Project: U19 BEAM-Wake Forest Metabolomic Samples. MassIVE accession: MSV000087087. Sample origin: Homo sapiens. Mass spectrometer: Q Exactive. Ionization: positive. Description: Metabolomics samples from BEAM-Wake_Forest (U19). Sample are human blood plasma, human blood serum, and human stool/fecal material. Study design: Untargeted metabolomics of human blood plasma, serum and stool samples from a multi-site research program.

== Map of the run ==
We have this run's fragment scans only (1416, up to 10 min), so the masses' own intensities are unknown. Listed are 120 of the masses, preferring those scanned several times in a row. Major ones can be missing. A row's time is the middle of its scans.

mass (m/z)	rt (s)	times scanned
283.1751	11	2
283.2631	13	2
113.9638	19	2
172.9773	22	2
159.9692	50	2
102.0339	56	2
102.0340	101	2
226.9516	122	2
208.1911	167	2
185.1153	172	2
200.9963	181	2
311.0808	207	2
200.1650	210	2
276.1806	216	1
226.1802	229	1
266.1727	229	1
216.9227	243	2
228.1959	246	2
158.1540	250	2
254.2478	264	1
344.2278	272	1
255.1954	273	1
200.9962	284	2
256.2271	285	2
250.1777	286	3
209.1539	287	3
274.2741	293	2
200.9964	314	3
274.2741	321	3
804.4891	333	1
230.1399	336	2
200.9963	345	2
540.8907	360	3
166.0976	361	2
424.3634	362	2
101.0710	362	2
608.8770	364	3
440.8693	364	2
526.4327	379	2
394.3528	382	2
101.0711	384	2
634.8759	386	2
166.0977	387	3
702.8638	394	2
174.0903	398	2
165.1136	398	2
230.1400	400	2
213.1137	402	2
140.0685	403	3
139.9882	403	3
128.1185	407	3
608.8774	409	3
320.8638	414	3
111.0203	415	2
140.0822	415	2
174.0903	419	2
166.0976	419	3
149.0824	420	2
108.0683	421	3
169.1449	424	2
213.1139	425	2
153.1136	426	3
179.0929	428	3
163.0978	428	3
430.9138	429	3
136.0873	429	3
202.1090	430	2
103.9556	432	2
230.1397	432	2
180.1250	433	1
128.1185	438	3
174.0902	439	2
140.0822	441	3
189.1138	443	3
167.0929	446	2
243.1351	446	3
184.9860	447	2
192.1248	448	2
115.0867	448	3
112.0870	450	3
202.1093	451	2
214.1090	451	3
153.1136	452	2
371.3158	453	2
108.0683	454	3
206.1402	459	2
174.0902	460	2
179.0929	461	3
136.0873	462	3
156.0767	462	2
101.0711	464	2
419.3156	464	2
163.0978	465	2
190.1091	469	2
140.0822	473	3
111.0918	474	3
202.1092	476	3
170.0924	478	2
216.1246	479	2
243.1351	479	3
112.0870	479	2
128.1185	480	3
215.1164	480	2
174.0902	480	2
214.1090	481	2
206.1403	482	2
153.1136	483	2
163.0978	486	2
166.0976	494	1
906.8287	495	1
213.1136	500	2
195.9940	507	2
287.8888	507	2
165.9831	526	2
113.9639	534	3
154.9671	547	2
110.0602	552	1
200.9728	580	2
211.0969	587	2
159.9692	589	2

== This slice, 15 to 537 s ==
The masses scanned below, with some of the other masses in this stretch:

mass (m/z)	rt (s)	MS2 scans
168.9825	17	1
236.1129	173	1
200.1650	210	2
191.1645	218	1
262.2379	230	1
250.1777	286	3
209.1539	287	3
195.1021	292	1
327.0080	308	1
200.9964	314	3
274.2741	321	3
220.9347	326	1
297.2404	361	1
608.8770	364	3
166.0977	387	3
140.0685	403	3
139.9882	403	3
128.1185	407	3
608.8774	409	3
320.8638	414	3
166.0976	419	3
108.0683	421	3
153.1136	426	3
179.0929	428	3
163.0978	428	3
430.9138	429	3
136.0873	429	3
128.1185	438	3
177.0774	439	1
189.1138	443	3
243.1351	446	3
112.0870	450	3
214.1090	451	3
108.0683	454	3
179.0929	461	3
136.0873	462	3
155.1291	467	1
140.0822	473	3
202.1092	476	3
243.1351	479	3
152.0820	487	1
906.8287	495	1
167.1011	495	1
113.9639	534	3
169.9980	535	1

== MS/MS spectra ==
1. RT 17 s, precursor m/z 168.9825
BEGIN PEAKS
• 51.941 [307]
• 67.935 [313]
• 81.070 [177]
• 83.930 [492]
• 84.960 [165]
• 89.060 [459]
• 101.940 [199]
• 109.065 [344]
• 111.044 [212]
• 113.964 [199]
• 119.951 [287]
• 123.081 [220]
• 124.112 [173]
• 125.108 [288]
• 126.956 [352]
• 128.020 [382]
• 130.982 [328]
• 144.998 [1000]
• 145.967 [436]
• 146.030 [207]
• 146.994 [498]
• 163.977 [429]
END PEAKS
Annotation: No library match. No confident formula.

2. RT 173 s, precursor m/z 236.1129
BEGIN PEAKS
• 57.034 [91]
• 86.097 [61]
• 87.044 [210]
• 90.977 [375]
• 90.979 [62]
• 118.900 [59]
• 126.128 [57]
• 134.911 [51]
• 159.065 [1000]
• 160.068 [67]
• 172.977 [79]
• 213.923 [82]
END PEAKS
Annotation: Likely triacetin, CC(=O)OCC(COC(C)=O)OC(C)=O (C9H14O6, [M+NH4]+).
Chance of each structure for C9H14O6 [M+NH4]+: 87% triacetin, CC(=O)OCC(COC(C)=O)OC(C)=O; 13% other
Peak formulas, by exact mass: 57.034 C3H5O+ (C6H13NO5 lost); 87.044 C4H7O2+ (C5H11NO4 lost); 159.065 C7H11O4+ (C2H7NO2 lost)

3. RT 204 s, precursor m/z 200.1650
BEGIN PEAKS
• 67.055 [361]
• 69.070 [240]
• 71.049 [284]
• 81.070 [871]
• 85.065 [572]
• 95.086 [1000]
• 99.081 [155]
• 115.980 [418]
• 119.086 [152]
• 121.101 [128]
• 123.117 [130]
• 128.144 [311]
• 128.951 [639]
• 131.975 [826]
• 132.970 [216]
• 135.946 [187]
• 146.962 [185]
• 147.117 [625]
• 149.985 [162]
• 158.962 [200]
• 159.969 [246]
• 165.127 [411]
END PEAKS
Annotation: The ion is C11H22NO2+.
Peak formulas, by exact mass: 67.055 C5H7+ (C6H15NO2 lost); 69.070 C5H9+ (C6H13NO2 lost); 71.049 C4H7O+ (C7H15NO lost); 81.070 C6H9+ (C5H13NO2 lost); 85.065 C5H9O+ (C6H13NO lost); 95.086 C7H11+ (C4H11NO2 lost); 99.081 C6H11O+ (C5H11NO lost); 119.086 C9H11+; 121.101 C9H13+; 123.117 C9H15+ (C2H7NO2 lost); 147.117 C11H15+ (2 H2O + NH3 lost); 165.127 C11H17O+ (H2O + NH3 lost)

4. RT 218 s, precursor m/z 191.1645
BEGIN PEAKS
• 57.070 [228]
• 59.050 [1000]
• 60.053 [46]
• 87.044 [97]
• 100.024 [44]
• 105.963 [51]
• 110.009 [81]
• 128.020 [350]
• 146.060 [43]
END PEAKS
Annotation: C10H23O3+; most likely C10H22O3 as [M+H]+. No structure assigned.
Chance of each structure for C10H22O3 [M+H]+: 27% 1-(1-butoxypropan-2-yloxy)propan-2-ol, CCCCOCC(C)OCC(C)O; 5% 2-(2-butoxypropoxy)propan-1-ol, CCCCOC(C)COC(C)CO; 3% 3-(3-butoxypropoxy)propan-1-ol, CCCCOCCCOCCCO (in silico); 3% 1-(2-butoxypropoxy)propan-2-ol, CCCCOC(C)COCC(C)O; 62% other
Peak formulas, by exact mass: 57.070 C4H9+ (C6H14O3 lost); 59.050 C3H7O+ (C7H16O2 lost); 87.044 C4H7O2+

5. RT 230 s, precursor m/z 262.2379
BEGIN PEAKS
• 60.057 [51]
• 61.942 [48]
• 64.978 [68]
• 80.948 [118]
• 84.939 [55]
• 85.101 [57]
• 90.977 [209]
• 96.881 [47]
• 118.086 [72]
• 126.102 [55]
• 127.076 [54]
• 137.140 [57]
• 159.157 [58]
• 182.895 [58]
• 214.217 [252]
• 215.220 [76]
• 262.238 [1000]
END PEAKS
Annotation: Tentative composition C14H32NO3+.

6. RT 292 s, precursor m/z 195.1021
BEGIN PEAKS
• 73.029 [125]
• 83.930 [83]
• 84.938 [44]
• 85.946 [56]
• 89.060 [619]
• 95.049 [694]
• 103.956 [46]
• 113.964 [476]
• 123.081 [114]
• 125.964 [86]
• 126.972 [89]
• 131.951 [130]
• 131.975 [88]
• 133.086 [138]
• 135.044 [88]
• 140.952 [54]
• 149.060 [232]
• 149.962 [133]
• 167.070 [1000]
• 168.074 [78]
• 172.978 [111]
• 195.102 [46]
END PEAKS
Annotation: C11H15O3+; most likely C11H14O3 as [M+H]+. No structure assigned.
Chance of each structure for C11H14O3 [M+H]+: 46% Ethyl 4-ethoxybenzoate, CCOC(=O)c1ccc(OCC)cc1; 54% other
Peak formulas, by exact mass: 73.029 C3H5O2+ (C8H10O lost); 95.049 C6H7O+ (C5H8O2 lost); 123.081 C8H11O+ (C3H4O2 lost); 135.044 C8H7O2+ (C3H8O lost); 149.060 C9H9O2+ (C2H6O lost); 167.070 C9H11O3+ (C2H4 lost); 195.102 C11H15O3+ precursor

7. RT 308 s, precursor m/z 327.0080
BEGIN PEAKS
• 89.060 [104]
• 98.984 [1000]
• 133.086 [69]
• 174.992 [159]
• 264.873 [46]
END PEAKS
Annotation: The ion is C9H19Cl3O4P+. Likely class: Organic phosphoric acids and derivatives.
Chance of each structure for C9H18Cl3O4P [M+H]+: 28% Tris(1-chloro-2-propyl)phosphate, CC(CCl)OP(=O)(OC(C)CCl)OC(C)CCl; 5% bis(1-chloropropan-2-yl) 2-chloropropyl phosphate, CC(Cl)COP(=O)(OC(C)CCl)OC(C)CCl; 4% Tris(2-chloropropyl) phosphate, CC(Cl)COP(=O)(OCC(C)Cl)OCC(C)Cl; 63% other

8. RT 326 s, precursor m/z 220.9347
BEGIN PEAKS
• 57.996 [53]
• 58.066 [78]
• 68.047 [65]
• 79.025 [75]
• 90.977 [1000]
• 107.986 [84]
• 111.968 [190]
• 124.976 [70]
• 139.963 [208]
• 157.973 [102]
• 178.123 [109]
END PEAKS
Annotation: Reads as inorganic or metal-containing ion.

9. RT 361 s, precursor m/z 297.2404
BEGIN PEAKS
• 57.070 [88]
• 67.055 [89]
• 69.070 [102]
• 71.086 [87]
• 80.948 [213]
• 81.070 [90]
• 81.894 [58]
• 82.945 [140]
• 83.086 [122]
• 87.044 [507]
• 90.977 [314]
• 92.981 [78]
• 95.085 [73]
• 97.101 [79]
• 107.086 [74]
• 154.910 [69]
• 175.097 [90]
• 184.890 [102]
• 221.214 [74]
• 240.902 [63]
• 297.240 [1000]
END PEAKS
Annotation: C16H34NaO3+; most likely C16H34O3 as [M+Na]+. No structure assigned. This ion alone may not settle the call.
Peak formulas, by exact mass: 57.070 C4H9+; 67.055 C5H7+; 69.070 C5H9+; 71.086 C5H11+; 81.070 C6H9+; 83.086 C6H11+; 87.044 C4H7O2+; 95.085 C7H11+; 97.101 C7H13+; 107.086 C8H11+; 297.240 C16H34NaO3+ precursor

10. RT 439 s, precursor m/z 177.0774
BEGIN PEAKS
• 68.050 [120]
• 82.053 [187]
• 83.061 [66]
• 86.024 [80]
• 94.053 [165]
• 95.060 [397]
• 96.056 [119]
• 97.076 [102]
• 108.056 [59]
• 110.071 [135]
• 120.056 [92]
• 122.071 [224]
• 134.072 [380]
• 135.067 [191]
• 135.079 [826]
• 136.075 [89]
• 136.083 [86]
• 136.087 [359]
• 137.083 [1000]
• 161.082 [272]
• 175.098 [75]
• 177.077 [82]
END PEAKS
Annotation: Tentative composition C8H9N4O+.
Peak formulas, by exact mass: 68.050 C4H6N+ (C4H3N3O lost); 83.061 C4H7N2+ (C4H2N2O lost); 94.053 C5H6N2+•; 95.060 C5H7N2+ (C3H2N2O lost); 96.056 C4H6N3+ (C4H3NO lost); 108.056 C5H6N3+ (C3H3NO lost); 110.071 C5H8N3+ (C3HNO lost); 120.056 C6H6N3+ (C2H3NO lost); 122.071 C6H8N3+ (C2HNO lost); 134.072 C7H8N3+ (HNCO lost); 135.067 C6H7N4+ (C2H2O lost); 135.079 C7H9N3+•; 177.077 C8H9N4O+ precursor

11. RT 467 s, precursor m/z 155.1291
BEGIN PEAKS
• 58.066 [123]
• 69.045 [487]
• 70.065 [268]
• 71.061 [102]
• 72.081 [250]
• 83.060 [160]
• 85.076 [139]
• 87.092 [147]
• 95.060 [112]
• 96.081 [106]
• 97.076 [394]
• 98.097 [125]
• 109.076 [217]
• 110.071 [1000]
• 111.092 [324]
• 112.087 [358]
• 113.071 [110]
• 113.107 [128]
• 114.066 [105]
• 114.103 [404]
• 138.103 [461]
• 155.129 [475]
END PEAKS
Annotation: The ion is C7H15N4+.
Peak formulas, by exact mass: 58.066 C3H8N+ (C4H7N3 lost); 69.045 C3H5N2+ (C4H10N2 lost); 70.065 C4H8N+ (C3H7N3 lost); 71.061 C3H7N2+ (C4H8N2 lost); 72.081 C4H10N+ (C3H5N3 lost); 83.060 C4H7N2+ (C3H8N2 lost); 85.076 C4H9N2+ (C3H6N2 lost); 87.092 C4H11N2+ (C3H4N2 lost); 95.060 C5H7N2+ (C2H8N2 lost); 96.081 C6H10N+ (CH5N3 lost); 97.076 C5H9N2+ (C2H6N2 lost); 98.097 C6H12N+ (CH3N3 lost); 109.076 C6H9N2+ (CH6N2 lost); 110.071 C5H8N3+ (C2H7N lost); 111.092 C6H11N2+ (CH4N2 lost); 112.087 C5H10N3+ (C2H5N lost); 113.107 C6H13N2+ (CH2N2 lost); 114.103 C5H12N3+ (C2H3N lost); 138.103 C7H12N3+ (NH3 lost); 155.129 C7H15N4+ precursor

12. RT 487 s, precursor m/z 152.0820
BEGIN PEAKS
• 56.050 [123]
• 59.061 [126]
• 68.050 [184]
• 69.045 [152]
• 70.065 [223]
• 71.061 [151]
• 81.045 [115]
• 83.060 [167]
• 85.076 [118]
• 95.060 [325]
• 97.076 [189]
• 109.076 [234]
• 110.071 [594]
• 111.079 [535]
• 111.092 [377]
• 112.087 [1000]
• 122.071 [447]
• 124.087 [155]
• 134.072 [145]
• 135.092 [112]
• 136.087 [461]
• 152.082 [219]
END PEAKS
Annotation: The ion is C7H10N3O+.
Peak formulas, by exact mass: 56.050 C3H6N+ (C4H4N2O lost); 59.061 C2H7N2+ (C5H3NO lost); 68.050 C4H6N+ (C3H4N2O lost); 69.045 C3H5N2+ (C4H5NO lost); 70.065 C4H8N+ (C3H2N2O lost); 71.061 C3H7N2+ (C4H3NO lost); 81.045 C4H5N2+ (C3H5NO lost); 83.060 C4H7N2+ (C3H3NO lost); 85.076 C4H9N2+ (C3HNO lost); 95.060 C5H7N2+ (C2H3NO lost); 97.076 C5H9N2+ (C2HNO lost); 109.076 C6H9N2+ (HNCO lost); 110.071 C5H8N3+ (C2H2O lost); 122.071 C6H8N3+ (CH2O lost); 124.087 C6H10N3+ (CO lost); 134.072 C7H8N3+ (H2O lost); 152.082 C7H10N3O+ precursor

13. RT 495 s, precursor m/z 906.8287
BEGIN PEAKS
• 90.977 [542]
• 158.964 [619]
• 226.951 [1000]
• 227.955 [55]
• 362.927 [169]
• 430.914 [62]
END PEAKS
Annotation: Reads as salt cluster ion. A better scan would help confirm this.

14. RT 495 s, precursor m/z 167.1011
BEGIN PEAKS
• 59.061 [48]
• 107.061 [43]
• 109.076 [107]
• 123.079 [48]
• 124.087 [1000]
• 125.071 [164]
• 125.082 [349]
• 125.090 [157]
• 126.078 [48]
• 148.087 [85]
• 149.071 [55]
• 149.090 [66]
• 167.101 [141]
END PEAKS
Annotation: C8H12N3O+; most likely C8H11N3O as [M+H]+. No structure assigned. The selected precursor is its M+1 isotope peak.

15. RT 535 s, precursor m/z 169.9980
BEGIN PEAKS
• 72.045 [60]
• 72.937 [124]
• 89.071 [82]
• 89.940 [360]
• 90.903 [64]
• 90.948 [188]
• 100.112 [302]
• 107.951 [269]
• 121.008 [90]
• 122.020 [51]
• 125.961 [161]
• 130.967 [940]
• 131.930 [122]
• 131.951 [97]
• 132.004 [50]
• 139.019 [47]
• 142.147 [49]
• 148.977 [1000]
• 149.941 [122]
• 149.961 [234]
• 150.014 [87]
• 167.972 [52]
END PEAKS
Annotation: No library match. No confident formula.

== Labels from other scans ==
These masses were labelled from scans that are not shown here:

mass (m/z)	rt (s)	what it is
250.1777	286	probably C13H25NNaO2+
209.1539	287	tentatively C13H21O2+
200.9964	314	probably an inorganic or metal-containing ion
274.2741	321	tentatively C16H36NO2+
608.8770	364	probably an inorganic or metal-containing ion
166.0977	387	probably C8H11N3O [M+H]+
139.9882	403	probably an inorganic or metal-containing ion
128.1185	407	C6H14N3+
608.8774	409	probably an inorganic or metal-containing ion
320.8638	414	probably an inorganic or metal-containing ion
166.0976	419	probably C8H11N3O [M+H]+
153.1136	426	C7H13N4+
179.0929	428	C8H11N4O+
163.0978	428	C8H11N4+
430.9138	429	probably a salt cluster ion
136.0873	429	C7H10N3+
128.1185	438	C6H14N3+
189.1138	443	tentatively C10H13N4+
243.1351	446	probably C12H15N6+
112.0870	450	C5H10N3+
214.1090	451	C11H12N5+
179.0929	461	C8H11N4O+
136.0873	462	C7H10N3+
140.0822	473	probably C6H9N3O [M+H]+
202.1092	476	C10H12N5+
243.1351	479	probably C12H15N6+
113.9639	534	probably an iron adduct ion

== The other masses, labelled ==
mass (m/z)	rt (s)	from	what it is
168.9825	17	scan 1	unassigned
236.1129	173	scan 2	likely triacetin, C9H14O6 [M+NH4]+
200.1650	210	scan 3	C11H22NO2+
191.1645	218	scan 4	probably C10H22O3 [M+H]+
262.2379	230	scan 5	tentatively C14H32NO3+
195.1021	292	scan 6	probably C11H14O3 [M+H]+
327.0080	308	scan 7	C9H19Cl3O4P+
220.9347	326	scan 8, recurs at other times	probably an inorganic or metal-containing ion (perhaps background, or a peak's tail)
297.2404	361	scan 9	probably C16H34O3 [M+Na]+
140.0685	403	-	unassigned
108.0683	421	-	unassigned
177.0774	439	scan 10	tentatively C8H9N4O+
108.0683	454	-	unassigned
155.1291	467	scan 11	C7H15N4+
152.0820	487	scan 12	C7H10N3O+
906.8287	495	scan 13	probably a salt cluster ion
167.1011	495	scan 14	perhaps an isotope peak of C8H12N3O+
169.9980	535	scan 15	unassigned